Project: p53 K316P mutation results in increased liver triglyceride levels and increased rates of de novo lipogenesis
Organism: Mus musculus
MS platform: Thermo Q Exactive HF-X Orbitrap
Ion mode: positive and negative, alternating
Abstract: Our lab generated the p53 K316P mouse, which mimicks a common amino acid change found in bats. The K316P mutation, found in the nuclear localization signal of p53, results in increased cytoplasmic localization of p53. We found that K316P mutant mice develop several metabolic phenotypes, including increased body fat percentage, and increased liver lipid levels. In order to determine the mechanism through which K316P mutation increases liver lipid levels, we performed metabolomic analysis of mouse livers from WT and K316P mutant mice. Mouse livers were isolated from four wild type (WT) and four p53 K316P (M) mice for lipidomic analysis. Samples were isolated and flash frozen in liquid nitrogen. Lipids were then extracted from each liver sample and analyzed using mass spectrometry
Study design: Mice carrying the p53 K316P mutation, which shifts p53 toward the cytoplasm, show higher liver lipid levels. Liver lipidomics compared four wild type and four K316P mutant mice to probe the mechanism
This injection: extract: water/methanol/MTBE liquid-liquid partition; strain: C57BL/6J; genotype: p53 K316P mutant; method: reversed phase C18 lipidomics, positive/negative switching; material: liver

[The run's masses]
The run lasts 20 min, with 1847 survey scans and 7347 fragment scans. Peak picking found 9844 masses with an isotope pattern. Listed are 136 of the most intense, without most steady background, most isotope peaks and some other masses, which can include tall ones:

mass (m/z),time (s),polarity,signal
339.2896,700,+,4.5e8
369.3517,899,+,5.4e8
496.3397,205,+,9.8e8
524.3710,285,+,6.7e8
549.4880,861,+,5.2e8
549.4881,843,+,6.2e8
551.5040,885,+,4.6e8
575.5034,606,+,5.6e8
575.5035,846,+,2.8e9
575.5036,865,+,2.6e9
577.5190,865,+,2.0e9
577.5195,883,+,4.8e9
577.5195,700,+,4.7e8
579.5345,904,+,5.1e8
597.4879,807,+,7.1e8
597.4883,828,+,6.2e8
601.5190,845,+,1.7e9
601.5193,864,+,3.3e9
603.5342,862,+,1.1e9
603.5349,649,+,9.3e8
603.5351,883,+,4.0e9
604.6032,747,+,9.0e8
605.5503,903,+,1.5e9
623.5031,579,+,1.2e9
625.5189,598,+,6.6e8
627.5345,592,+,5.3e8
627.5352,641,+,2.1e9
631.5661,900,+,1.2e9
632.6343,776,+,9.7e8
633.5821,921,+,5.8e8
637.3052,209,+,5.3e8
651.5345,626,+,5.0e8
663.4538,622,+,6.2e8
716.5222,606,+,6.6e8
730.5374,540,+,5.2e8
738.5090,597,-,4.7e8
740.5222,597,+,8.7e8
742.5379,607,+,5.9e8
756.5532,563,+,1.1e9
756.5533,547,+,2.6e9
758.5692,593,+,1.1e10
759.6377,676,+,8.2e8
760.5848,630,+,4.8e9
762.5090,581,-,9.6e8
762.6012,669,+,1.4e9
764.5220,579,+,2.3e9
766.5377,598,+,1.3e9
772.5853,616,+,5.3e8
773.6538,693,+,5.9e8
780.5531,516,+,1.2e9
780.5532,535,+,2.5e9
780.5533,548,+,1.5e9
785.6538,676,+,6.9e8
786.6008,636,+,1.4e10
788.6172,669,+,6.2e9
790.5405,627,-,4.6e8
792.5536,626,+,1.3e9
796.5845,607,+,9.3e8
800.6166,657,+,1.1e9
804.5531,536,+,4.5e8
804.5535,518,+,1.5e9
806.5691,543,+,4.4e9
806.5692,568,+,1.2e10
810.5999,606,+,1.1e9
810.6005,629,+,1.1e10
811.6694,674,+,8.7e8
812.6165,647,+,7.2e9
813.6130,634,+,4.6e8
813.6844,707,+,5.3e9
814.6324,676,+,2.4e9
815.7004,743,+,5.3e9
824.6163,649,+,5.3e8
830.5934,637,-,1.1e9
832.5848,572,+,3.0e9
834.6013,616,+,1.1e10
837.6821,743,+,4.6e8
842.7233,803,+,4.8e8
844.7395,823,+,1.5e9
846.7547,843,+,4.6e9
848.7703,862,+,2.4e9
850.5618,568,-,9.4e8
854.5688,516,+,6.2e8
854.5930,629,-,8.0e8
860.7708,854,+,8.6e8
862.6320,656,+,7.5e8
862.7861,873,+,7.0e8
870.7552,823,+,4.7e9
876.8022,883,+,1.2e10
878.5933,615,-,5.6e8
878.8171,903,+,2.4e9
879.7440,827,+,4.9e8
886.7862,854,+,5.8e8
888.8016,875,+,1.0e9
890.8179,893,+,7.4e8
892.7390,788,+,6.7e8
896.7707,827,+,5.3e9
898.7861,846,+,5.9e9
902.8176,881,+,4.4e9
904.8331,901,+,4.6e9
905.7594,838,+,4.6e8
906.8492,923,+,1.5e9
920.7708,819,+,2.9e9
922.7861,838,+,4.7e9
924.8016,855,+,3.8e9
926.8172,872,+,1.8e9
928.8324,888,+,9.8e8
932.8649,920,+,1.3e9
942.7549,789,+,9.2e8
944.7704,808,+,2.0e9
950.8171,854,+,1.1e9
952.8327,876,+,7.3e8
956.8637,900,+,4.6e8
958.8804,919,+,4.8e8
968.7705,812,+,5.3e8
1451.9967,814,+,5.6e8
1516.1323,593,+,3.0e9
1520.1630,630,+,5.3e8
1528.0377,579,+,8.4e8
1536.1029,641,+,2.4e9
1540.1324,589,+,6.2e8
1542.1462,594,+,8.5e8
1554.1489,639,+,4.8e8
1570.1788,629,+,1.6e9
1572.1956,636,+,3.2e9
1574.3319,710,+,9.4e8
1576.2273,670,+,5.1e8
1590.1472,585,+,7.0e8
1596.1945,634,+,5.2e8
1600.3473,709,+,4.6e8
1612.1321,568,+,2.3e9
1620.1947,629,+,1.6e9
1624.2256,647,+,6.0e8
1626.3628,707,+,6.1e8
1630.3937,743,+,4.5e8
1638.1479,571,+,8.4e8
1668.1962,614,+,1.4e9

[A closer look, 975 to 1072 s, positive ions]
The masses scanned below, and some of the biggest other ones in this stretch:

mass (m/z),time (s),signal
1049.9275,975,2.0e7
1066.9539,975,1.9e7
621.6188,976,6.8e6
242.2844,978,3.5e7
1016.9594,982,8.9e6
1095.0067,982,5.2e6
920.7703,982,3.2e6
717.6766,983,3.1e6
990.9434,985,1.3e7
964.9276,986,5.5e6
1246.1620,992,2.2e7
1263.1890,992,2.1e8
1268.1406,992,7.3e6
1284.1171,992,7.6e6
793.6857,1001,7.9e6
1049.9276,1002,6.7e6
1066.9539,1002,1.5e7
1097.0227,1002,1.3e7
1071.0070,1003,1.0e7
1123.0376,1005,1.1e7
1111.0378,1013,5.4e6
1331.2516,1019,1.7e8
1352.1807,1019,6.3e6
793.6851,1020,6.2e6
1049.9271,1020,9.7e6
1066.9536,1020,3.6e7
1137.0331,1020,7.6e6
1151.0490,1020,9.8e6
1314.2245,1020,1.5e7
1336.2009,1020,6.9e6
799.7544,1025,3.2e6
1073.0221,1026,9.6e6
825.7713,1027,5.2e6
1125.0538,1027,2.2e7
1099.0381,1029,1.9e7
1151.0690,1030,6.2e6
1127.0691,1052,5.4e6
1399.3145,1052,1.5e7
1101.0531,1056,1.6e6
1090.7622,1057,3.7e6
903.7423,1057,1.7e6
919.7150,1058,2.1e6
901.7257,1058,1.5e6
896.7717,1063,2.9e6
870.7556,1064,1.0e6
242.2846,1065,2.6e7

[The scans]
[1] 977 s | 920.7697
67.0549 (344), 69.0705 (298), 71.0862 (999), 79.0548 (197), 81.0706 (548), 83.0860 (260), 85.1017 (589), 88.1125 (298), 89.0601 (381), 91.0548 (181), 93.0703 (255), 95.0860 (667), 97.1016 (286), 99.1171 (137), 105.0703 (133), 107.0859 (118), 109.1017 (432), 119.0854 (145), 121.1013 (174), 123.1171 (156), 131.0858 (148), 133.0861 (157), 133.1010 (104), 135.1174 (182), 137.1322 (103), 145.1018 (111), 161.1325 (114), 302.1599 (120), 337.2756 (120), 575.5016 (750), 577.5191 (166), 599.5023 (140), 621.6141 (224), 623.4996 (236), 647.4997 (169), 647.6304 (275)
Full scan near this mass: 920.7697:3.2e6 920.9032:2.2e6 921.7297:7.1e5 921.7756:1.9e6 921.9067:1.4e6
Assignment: Composition C59H102NO6+; not identified further. Estimated probability 1.00.
Peak formulas, by exact mass: 577.5191 C37H69O4+; 337.2756 C21H37O3+; 302.1599 C14H24NO6+; 161.1325 C12H17+; 145.1018 C11H13+; 137.1322 C10H17+; 135.1174 C10H15+; 133.1010 C10H13+; 131.0858 C10H11+; 123.1171 C9H15+; 121.1013 C9H13+; 119.0854 C9H11+; 109.1017 C8H13+; 107.0859 C8H11+; 105.0703 C8H9+; 99.1171 C7H15+; 97.1016 C7H13+; 95.0860 C7H11+; 93.0703 C7H9+; 91.0548 C7H7+; 85.1017 C6H13+; 83.0860 C6H11+; 81.0706 C6H9+; 79.0548 C6H7+; 71.0862 C5H11+; 69.0705 C5H9+; 67.0549 C5H7+

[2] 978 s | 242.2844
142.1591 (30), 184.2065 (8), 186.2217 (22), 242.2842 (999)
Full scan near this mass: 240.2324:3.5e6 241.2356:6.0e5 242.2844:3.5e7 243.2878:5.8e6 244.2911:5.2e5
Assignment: [M]+ of C16H36N; probably Tetrabutylammonium, CCCC[N+](CCCC)(CCCC)CCCC or a near isomer. Estimated probability 0.88.
Chance of each structure for C16H36N [M]+: 48% Tetrabutylammonium, CCCC[N+](CCCC)(CCCC)CCCC; 52% none of these
Peak formulas, by exact mass: 242.2842 precursor; 186.2217 C12H28N+ (C4H8 lost); 184.2065 C12H26N+ (C4H10 lost); 142.1591 C9H20N+ (C7H16 lost)

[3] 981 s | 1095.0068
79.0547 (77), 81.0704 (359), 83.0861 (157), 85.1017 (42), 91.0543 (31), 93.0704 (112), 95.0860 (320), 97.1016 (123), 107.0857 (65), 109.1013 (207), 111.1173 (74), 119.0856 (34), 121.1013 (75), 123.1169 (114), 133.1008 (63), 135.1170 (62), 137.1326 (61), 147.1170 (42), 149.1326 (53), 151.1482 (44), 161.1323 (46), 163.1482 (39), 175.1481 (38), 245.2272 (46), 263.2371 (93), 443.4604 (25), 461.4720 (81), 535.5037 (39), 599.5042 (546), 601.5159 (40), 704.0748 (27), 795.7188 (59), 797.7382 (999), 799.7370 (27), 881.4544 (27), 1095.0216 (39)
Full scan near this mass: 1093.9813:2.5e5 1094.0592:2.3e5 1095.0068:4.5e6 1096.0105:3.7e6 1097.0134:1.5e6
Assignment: Tentative composition C71H132NO6+.
Peak formulas, by exact mass: 1095.0216 precursor; 797.7382 C53H97O4+; 461.4720 C32H61O+; 263.2371 C18H31O+; 245.2272 C18H29+; 161.1323 C12H17+; 151.1482 C11H19+; 149.1326 C11H17+; 147.1170 C11H15+; 137.1326 C10H17+; 135.1170 C10H15+; 133.1008 C10H13+; 123.1169 C9H15+; 121.1013 C9H13+; 111.1173 C8H15+; 109.1013 C8H13+; 107.0857 C8H11+; 97.1016 C7H13+; 95.0860 C7H11+; 93.0704 C7H9+; 85.1017 C6H13+; 83.0861 C6H11+; 81.0704 C6H9+; 79.0547 C6H7+

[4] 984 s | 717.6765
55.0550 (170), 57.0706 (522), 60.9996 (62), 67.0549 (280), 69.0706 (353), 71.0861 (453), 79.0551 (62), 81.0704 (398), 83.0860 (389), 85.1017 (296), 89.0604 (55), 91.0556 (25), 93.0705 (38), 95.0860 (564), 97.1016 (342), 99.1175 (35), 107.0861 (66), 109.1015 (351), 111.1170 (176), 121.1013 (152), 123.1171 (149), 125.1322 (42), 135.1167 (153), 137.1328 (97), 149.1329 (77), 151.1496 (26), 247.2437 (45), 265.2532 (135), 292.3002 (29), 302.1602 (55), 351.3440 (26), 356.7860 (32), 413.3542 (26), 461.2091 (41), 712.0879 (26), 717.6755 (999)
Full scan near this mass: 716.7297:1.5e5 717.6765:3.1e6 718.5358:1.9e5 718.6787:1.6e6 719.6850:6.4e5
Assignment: Tentative composition C47H89O4+. Estimated probability 0.86.
Peak formulas, by exact mass: 717.6755 precursor; 265.2532 C18H33O+; 247.2437 C18H31+; 151.1496 C11H19+; 149.1329 C11H17+; 137.1328 C10H17+; 135.1167 C10H15+; 125.1322 C9H17+; 123.1171 C9H15+; 121.1013 C9H13+; 111.1170 C8H15+; 109.1015 C8H13+; 107.0861 C8H11+; 99.1175 C7H15+; 97.1016 C7H13+; 95.0860 C7H11+; 93.0705 C7H9+; 85.1017 C6H13+; 83.0860 C6H11+; 81.0704 C6H9+; 79.0551 C6H7+; 71.0861 C5H11+; 69.0706 C5H9+; 67.0549 C5H7+; 57.0706 C4H9+; 55.0550 C4H7+

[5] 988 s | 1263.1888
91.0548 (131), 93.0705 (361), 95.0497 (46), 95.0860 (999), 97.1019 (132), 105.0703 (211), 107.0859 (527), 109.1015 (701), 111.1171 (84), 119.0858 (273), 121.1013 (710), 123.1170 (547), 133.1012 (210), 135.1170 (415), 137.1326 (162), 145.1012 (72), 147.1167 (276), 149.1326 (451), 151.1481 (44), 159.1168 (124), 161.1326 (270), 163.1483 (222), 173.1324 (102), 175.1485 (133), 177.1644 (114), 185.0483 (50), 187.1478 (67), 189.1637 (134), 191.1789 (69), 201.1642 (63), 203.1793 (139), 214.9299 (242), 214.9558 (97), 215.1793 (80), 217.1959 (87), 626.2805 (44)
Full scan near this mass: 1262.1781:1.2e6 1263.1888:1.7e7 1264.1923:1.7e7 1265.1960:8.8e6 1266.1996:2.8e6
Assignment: Tentative composition C90H152NO+. Another ion of the same compound would help confirm this. Estimated probability 0.62.
Peak formulas, by exact mass: 217.1959 C16H25+; 215.1793 C16H23+; 203.1793 C15H23+; 201.1642 C15H21+; 189.1637 C14H21+; 177.1644 C13H21+; 175.1485 C13H19+; 173.1324 C13H17+; 163.1483 C12H19+; 161.1326 C12H17+; 159.1168 C12H15+; 151.1481 C11H19+; 149.1326 C11H17+; 147.1167 C11H15+; 145.1012 C11H13+; 137.1326 C10H17+; 135.1170 C10H15+; 133.1012 C10H13+; 123.1170 C9H15+; 121.1013 C9H13+; 119.0858 C9H11+; 111.1171 C8H15+; 109.1015 C8H13+; 107.0859 C8H11+; 105.0703 C8H9+; 97.1019 C7H13+; 95.0860 C7H11+; 95.0497 C6H7O+; 93.0705 C7H9+; 91.0548 C7H7+

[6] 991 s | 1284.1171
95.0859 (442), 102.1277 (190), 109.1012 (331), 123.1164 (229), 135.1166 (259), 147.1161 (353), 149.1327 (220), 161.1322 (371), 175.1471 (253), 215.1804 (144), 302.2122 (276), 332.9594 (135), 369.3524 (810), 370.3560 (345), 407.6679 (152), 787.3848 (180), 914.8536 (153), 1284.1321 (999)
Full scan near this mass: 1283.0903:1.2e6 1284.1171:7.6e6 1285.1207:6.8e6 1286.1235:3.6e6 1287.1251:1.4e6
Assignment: Elutes with scan 5, and together they fit one molecule, C90H148O, as [M+NH4]+ there and [M+K]+ here. So this ion is probably C90H148KO+.
Peak formulas, by exact mass: 1284.1321 precursor; 369.3524 C27H45+; 215.1804 C16H23+; 161.1322 C12H17+; 149.1327 C11H17+; 135.1166 C10H15+; 123.1164 C9H15+; 109.1012 C8H13+; 95.0859 C7H11+

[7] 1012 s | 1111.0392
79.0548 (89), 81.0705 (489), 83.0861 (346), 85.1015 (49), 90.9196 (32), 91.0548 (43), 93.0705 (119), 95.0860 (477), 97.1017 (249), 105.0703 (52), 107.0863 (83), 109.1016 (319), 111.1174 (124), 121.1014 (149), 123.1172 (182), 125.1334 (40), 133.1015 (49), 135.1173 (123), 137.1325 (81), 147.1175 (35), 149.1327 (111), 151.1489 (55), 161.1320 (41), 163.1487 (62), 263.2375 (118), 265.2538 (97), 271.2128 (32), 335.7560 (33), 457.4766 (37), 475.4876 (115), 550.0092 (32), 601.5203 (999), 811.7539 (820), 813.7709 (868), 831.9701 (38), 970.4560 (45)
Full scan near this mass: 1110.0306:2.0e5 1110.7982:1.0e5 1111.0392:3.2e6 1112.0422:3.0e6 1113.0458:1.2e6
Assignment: Composition C72H136NO6+; not identified further. Estimated probability 0.92. Likely class: Glycerolipids.
Peak formulas, by exact mass: 813.7709 C54H101O4+; 811.7539 C54H99O4+; 475.4876 C33H63O+; 265.2538 C18H33O+; 263.2375 C18H31O+; 163.1487 C12H19+; 151.1489 C11H19+; 149.1327 C11H17+; 137.1325 C10H17+; 135.1173 C10H15+; 133.1015 C10H13+; 123.1172 C9H15+; 121.1014 C9H13+; 111.1174 C8H15+; 109.1016 C8H13+; 107.0863 C8H11+; 105.0703 C8H9+; 97.1017 C7H13+; 95.0860 C7H11+; 93.0705 C7H9+; 91.0548 C7H7+; 85.1015 C6H13+; 83.0861 C6H11+; 81.0705 C6H9+; 79.0548 C6H7+

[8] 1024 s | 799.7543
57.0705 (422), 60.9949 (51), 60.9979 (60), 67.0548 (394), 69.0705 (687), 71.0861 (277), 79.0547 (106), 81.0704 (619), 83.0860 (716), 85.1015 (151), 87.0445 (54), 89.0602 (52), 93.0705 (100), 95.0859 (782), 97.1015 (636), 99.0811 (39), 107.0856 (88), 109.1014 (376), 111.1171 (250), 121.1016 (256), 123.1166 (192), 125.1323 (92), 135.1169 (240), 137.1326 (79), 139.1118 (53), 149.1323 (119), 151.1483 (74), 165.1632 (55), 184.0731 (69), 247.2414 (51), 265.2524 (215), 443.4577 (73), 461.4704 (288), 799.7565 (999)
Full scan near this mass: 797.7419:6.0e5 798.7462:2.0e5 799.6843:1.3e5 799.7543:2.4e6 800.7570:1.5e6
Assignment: Tentative composition C53H99O4+. Estimated probability 0.58.
Peak formulas, by exact mass: 799.7565 precursor; 151.1483 C11H19+; 149.1323 C11H17+; 139.1118 C9H15O+; 137.1326 C10H17+; 135.1169 C10H15+; 125.1323 C9H17+; 123.1166 C9H15+; 121.1016 C9H13+; 111.1171 C8H15+; 109.1014 C8H13+; 107.0856 C8H11+; 99.0811 C6H11O+; 97.1015 C7H13+; 95.0859 C7H11+; 93.0705 C7H9+; 87.0445 C4H7O2+; 85.1015 C6H13+; 83.0860 C6H11+; 81.0704 C6H9+; 79.0547 C6H7+; 71.0861 C5H11+; 69.0705 C5H9+; 67.0548 C5H7+; 57.0705 C4H9+

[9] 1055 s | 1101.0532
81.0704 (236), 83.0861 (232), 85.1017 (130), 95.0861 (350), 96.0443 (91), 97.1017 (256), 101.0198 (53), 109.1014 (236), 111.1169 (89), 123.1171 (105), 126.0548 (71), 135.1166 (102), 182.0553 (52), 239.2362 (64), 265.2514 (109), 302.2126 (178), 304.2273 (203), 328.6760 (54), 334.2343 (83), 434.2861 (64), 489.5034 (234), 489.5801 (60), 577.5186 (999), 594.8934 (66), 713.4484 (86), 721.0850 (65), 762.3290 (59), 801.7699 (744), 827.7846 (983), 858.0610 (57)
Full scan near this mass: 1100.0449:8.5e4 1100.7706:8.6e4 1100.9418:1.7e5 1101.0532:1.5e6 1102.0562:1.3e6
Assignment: Composition C71H138NO6+; not identified further. Estimated probability 0.99. Likely class: Glycerolipids.
Peak formulas, by exact mass: 827.7846 C55H103O4+; 801.7699 C53H101O4+; 489.5034 C34H65O+; 304.2273 C19H30NO2+; 302.2126 C19H28NO2+; 135.1166 C10H15+; 123.1171 C9H15+; 111.1169 C8H15+; 109.1014 C8H13+; 97.1017 C7H13+; 95.0861 C7H11+; 85.1017 C6H13+; 83.0861 C6H11+; 81.0704 C6H9+

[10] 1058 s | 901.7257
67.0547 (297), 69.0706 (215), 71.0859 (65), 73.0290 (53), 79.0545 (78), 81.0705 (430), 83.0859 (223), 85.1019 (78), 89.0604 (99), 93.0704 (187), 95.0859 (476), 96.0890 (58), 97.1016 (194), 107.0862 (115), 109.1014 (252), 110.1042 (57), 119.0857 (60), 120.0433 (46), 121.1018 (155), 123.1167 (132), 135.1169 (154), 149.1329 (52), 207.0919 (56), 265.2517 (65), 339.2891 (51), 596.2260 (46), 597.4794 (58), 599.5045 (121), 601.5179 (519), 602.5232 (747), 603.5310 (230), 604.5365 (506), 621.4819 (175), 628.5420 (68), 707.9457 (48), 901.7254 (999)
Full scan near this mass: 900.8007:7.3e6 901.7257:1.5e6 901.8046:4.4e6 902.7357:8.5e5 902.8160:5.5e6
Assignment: Tentative composition C57H98NaO6+. Estimated probability 0.59. The spectrum may be mixed.
Peak formulas, by exact mass: 901.7254 precursor; 601.5179 C37H70NaO4+; 339.2891 C19H40NaO3+; 265.2517 C16H34NaO+; 149.1329 C11H17+; 135.1169 C10H15+; 123.1167 C9H15+; 121.1018 C9H13+; 119.0857 C9H11+; 109.1014 C8H13+; 107.0862 C8H11+; 97.1016 C7H13+; 95.0859 C7H11+; 93.0704 C7H9+; 85.1019 C6H13+; 83.0859 C6H11+; 81.0705 C6H9+; 79.0545 C6H7+; 73.0290 C3H5O2+; 71.0859 C5H11+; 69.0706 C5H9+; 67.0547 C5H7+

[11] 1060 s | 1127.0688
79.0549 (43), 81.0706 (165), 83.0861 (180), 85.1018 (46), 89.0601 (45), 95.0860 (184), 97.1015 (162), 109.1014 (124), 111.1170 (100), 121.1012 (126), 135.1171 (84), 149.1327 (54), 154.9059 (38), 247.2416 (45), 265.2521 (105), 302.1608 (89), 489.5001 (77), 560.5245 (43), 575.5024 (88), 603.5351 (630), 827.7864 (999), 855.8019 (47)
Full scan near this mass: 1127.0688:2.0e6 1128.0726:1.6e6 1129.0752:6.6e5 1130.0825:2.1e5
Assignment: Tentative composition C73H140NO6+.
Peak formulas, by exact mass: 827.7864 C55H103O4+; 302.1608 C14H24NO6+; 149.1327 C11H17+; 135.1171 C10H15+; 121.1012 C9H13+; 111.1170 C8H15+; 109.1014 C8H13+; 97.1015 C7H13+; 95.0860 C7H11+; 85.1018 C6H13+; 83.0861 C6H11+; 81.0706 C6H9+; 79.0549 C6H7+

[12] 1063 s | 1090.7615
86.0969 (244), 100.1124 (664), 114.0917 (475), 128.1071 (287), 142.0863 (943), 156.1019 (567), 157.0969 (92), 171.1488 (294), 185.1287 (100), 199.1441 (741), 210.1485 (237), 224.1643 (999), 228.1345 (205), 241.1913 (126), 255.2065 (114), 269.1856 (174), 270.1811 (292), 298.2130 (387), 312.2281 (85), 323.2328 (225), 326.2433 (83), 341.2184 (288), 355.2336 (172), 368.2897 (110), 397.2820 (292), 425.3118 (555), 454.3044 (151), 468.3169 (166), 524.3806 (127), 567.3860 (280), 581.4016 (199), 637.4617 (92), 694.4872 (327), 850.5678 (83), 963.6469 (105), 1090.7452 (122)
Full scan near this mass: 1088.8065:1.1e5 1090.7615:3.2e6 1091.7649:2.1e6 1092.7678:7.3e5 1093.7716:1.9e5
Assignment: C55H100N11O11+; most likely C55H99N11O11 as [M+H]+. No structure assigned. Estimated probability 0.78.
Chance of each structure for C55H99N11O11 [M+H]+: 17% CCC1NC(=O)CN(C)C(=O)C(C(C)C)N(C)C(=O)C(CC(C)C)N(C)C(=O)C(CC(C)C)N(C)C(=O)C(C)NC(=O)C(C)NC(=O)C(CC(C)C)N(C)C(=O)C(C(C)C)NC(=O)C(CC(C)C)N(C)C(=O)CN(C)C1=O; 83% none of these
Peak formulas, by exact mass: 963.6469 C53H85N7O9+•; 850.5678 C43H76N7O10+; 326.2433 C13H28N9O+; 298.2130 C15H28N3O3+; 269.1856 C12H23N5O2+•; 241.1913 C13H25N2O2+; 228.1345 C10H18N3O3+; 224.1643 C11H20N4O+•; 210.1485 C10H18N4O+•; 199.1441 C10H19N2O2+; 185.1287 C9H17N2O2+; 157.0969 C7H13N2O2+; 156.1019 C8H14NO2+; 142.0863 C7H12NO2+; 128.1071 C7H14NO+; 114.0917 C6H12NO+; 100.1124 C6H14N+; 86.0969 C5H12N+

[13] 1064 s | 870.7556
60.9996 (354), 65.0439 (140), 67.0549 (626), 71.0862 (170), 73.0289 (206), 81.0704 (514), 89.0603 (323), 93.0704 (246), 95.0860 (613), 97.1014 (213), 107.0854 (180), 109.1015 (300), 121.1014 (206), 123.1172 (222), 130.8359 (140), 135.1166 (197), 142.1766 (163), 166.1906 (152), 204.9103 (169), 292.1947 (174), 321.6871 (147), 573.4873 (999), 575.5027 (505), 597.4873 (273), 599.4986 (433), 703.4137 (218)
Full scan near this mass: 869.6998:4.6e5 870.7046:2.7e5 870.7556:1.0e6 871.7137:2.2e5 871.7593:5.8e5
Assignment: Composition C55H100NO6+; not identified further. A better scan would help confirm this. Estimated probability 0.98.
Peak formulas, by exact mass: 135.1166 C10H15+; 123.1172 C9H15+; 121.1014 C9H13+; 109.1015 C8H13+; 107.0854 C8H11+; 97.1014 C7H13+; 95.0860 C7H11+; 93.0704 C7H9+; 81.0704 C6H9+; 73.0289 C3H5O2+; 71.0862 C5H11+; 67.0549 C5H7+

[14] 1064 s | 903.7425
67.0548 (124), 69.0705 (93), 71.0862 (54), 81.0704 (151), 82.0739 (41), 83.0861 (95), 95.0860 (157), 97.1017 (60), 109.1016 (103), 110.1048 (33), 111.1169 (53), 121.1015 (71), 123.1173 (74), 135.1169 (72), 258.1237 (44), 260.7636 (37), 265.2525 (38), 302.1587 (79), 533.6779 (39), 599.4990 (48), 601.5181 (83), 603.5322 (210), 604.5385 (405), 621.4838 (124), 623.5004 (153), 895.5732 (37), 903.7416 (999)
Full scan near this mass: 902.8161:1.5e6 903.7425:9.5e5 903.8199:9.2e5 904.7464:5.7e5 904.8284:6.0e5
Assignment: Tentative composition C57H100NaO6+. Estimated probability 0.75.
Peak formulas, by exact mass: 903.7416 precursor; 603.5322 C37H72NaO4+; 601.5181 C37H70NaO4+; 265.2525 C18H33O+; 258.1237 C14H19NaO3+•; 135.1169 C10H15+; 123.1173 C9H15+; 121.1015 C9H13+; 111.1169 C8H15+; 109.1016 C8H13+; 97.1017 C7H13+; 95.0860 C7H11+; 83.0861 C6H11+; 81.0704 C6H9+; 71.0862 C5H11+; 69.0705 C5H9+; 67.0548 C5H7+

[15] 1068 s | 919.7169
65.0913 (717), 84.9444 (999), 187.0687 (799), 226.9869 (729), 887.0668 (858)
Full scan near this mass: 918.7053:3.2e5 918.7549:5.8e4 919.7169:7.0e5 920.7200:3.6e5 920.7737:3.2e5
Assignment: Tentative composition C57H100KO6+. Another ion of the same compound would help confirm this. Much of the strong signal is not assigned to this ion.

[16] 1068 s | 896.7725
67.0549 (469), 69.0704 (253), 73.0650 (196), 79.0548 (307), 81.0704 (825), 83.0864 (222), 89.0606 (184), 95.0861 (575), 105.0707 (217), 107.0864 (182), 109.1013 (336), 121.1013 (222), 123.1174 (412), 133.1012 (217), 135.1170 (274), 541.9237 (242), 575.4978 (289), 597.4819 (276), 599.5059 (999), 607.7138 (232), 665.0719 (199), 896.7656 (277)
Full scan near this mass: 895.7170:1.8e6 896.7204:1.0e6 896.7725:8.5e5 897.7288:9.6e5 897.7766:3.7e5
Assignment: Tentative composition C57H102NO6+. The spectrum may be mixed.
Peak formulas, by exact mass: 896.7656 precursor; 599.5059 C39H67O4+; 135.1170 C10H15+; 133.1012 C10H13+; 123.1174 C9H15+; 121.1013 C9H13+; 109.1013 C8H13+; 107.0864 C8H11+; 105.0707 C8H9+; 95.0861 C7H11+; 83.0864 C6H11+; 81.0704 C6H9+; 79.0548 C6H7+; 73.0650 C4H9O+; 69.0704 C5H9+; 67.0549 C5H7+

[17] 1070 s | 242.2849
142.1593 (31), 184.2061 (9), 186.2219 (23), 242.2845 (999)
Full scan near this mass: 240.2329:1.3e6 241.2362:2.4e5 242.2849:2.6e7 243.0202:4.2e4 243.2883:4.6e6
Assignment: [M]+ of C16H36N; probably Tetrabutylammonium, CCCC[N+](CCCC)(CCCC)CCCC or a near isomer. Estimated probability 0.88. Likely class: Organonitrogen compounds.
Chance of each structure for C16H36N [M]+: 48% Tetrabutylammonium, CCCC[N+](CCCC)(CCCC)CCCC; 52% none of these
Peak formulas, by exact mass: 242.2845 precursor; 186.2219 C12H28N+ (C4H8 lost); 184.2061 C12H26N+ (C4H10 lost); 142.1593 C9H20N+ (C7H16 lost)

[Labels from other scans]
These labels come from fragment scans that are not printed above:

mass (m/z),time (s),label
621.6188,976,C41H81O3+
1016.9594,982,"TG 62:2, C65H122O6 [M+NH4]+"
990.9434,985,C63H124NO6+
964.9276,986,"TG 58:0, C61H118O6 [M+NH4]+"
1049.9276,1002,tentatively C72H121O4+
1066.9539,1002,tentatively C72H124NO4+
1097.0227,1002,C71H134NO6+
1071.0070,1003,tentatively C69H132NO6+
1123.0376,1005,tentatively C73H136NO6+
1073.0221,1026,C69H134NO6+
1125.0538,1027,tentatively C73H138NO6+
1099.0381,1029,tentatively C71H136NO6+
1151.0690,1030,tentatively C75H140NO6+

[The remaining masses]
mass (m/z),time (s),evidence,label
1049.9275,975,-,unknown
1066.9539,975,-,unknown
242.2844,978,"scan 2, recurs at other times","likely Tetrabutylammonium or an isomer, C16H36N [M]+, usually a lab contaminant (perhaps background, or a peak's tail)"
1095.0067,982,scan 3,tentatively C71H132NO6+
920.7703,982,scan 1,C59H102NO6+
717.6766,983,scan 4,tentatively C47H89O4+
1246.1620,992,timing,probably [M+H]+ of the molecule that gives 1284.1171 (C90H148O)
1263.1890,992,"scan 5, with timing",probably [M+NH4]+ of the molecule that gives 1284.1171 (C90H148O)
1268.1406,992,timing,probably [M+Na]+ of the molecule that gives 1284.1171 (C90H148O)
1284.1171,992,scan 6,probably C90H148O [M+K]+
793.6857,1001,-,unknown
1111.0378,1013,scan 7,C72H136NO6+
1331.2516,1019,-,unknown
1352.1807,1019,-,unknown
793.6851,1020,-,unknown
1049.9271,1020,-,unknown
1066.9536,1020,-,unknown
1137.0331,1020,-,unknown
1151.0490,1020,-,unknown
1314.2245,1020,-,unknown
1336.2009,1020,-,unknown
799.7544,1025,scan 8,tentatively C53H99O4+
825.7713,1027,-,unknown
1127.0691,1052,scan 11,tentatively C73H140NO6+
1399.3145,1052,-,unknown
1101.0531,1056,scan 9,C71H138NO6+
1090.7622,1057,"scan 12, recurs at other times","probably C55H99N11O11 [M+H]+ (perhaps background, or a peak's tail)"
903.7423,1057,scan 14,tentatively C57H100NaO6+
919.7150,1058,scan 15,tentatively C57H100KO6+ (the spectrum may be mixed)
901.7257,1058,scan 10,tentatively C57H98NaO6+ (the spectrum may be mixed)
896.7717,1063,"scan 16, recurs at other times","tentatively C57H102NO6+ (the spectrum may be mixed) (perhaps background, or a peak's tail)"
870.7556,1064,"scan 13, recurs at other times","probably C55H100NO6+ (perhaps background, or a peak's tail)"
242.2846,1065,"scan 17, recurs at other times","likely Tetrabutylammonium or an isomer, C16H36N [M]+, usually a lab contaminant (perhaps background, or a peak's tail)"

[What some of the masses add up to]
- At 992 s, 4 masses probably come from one molecule, C90H148O: 1284.1171 [M+K]+, 1246.1620 [M+H]+, 1268.1406 [M+Na]+ and 1263.1890 [M+NH4]+.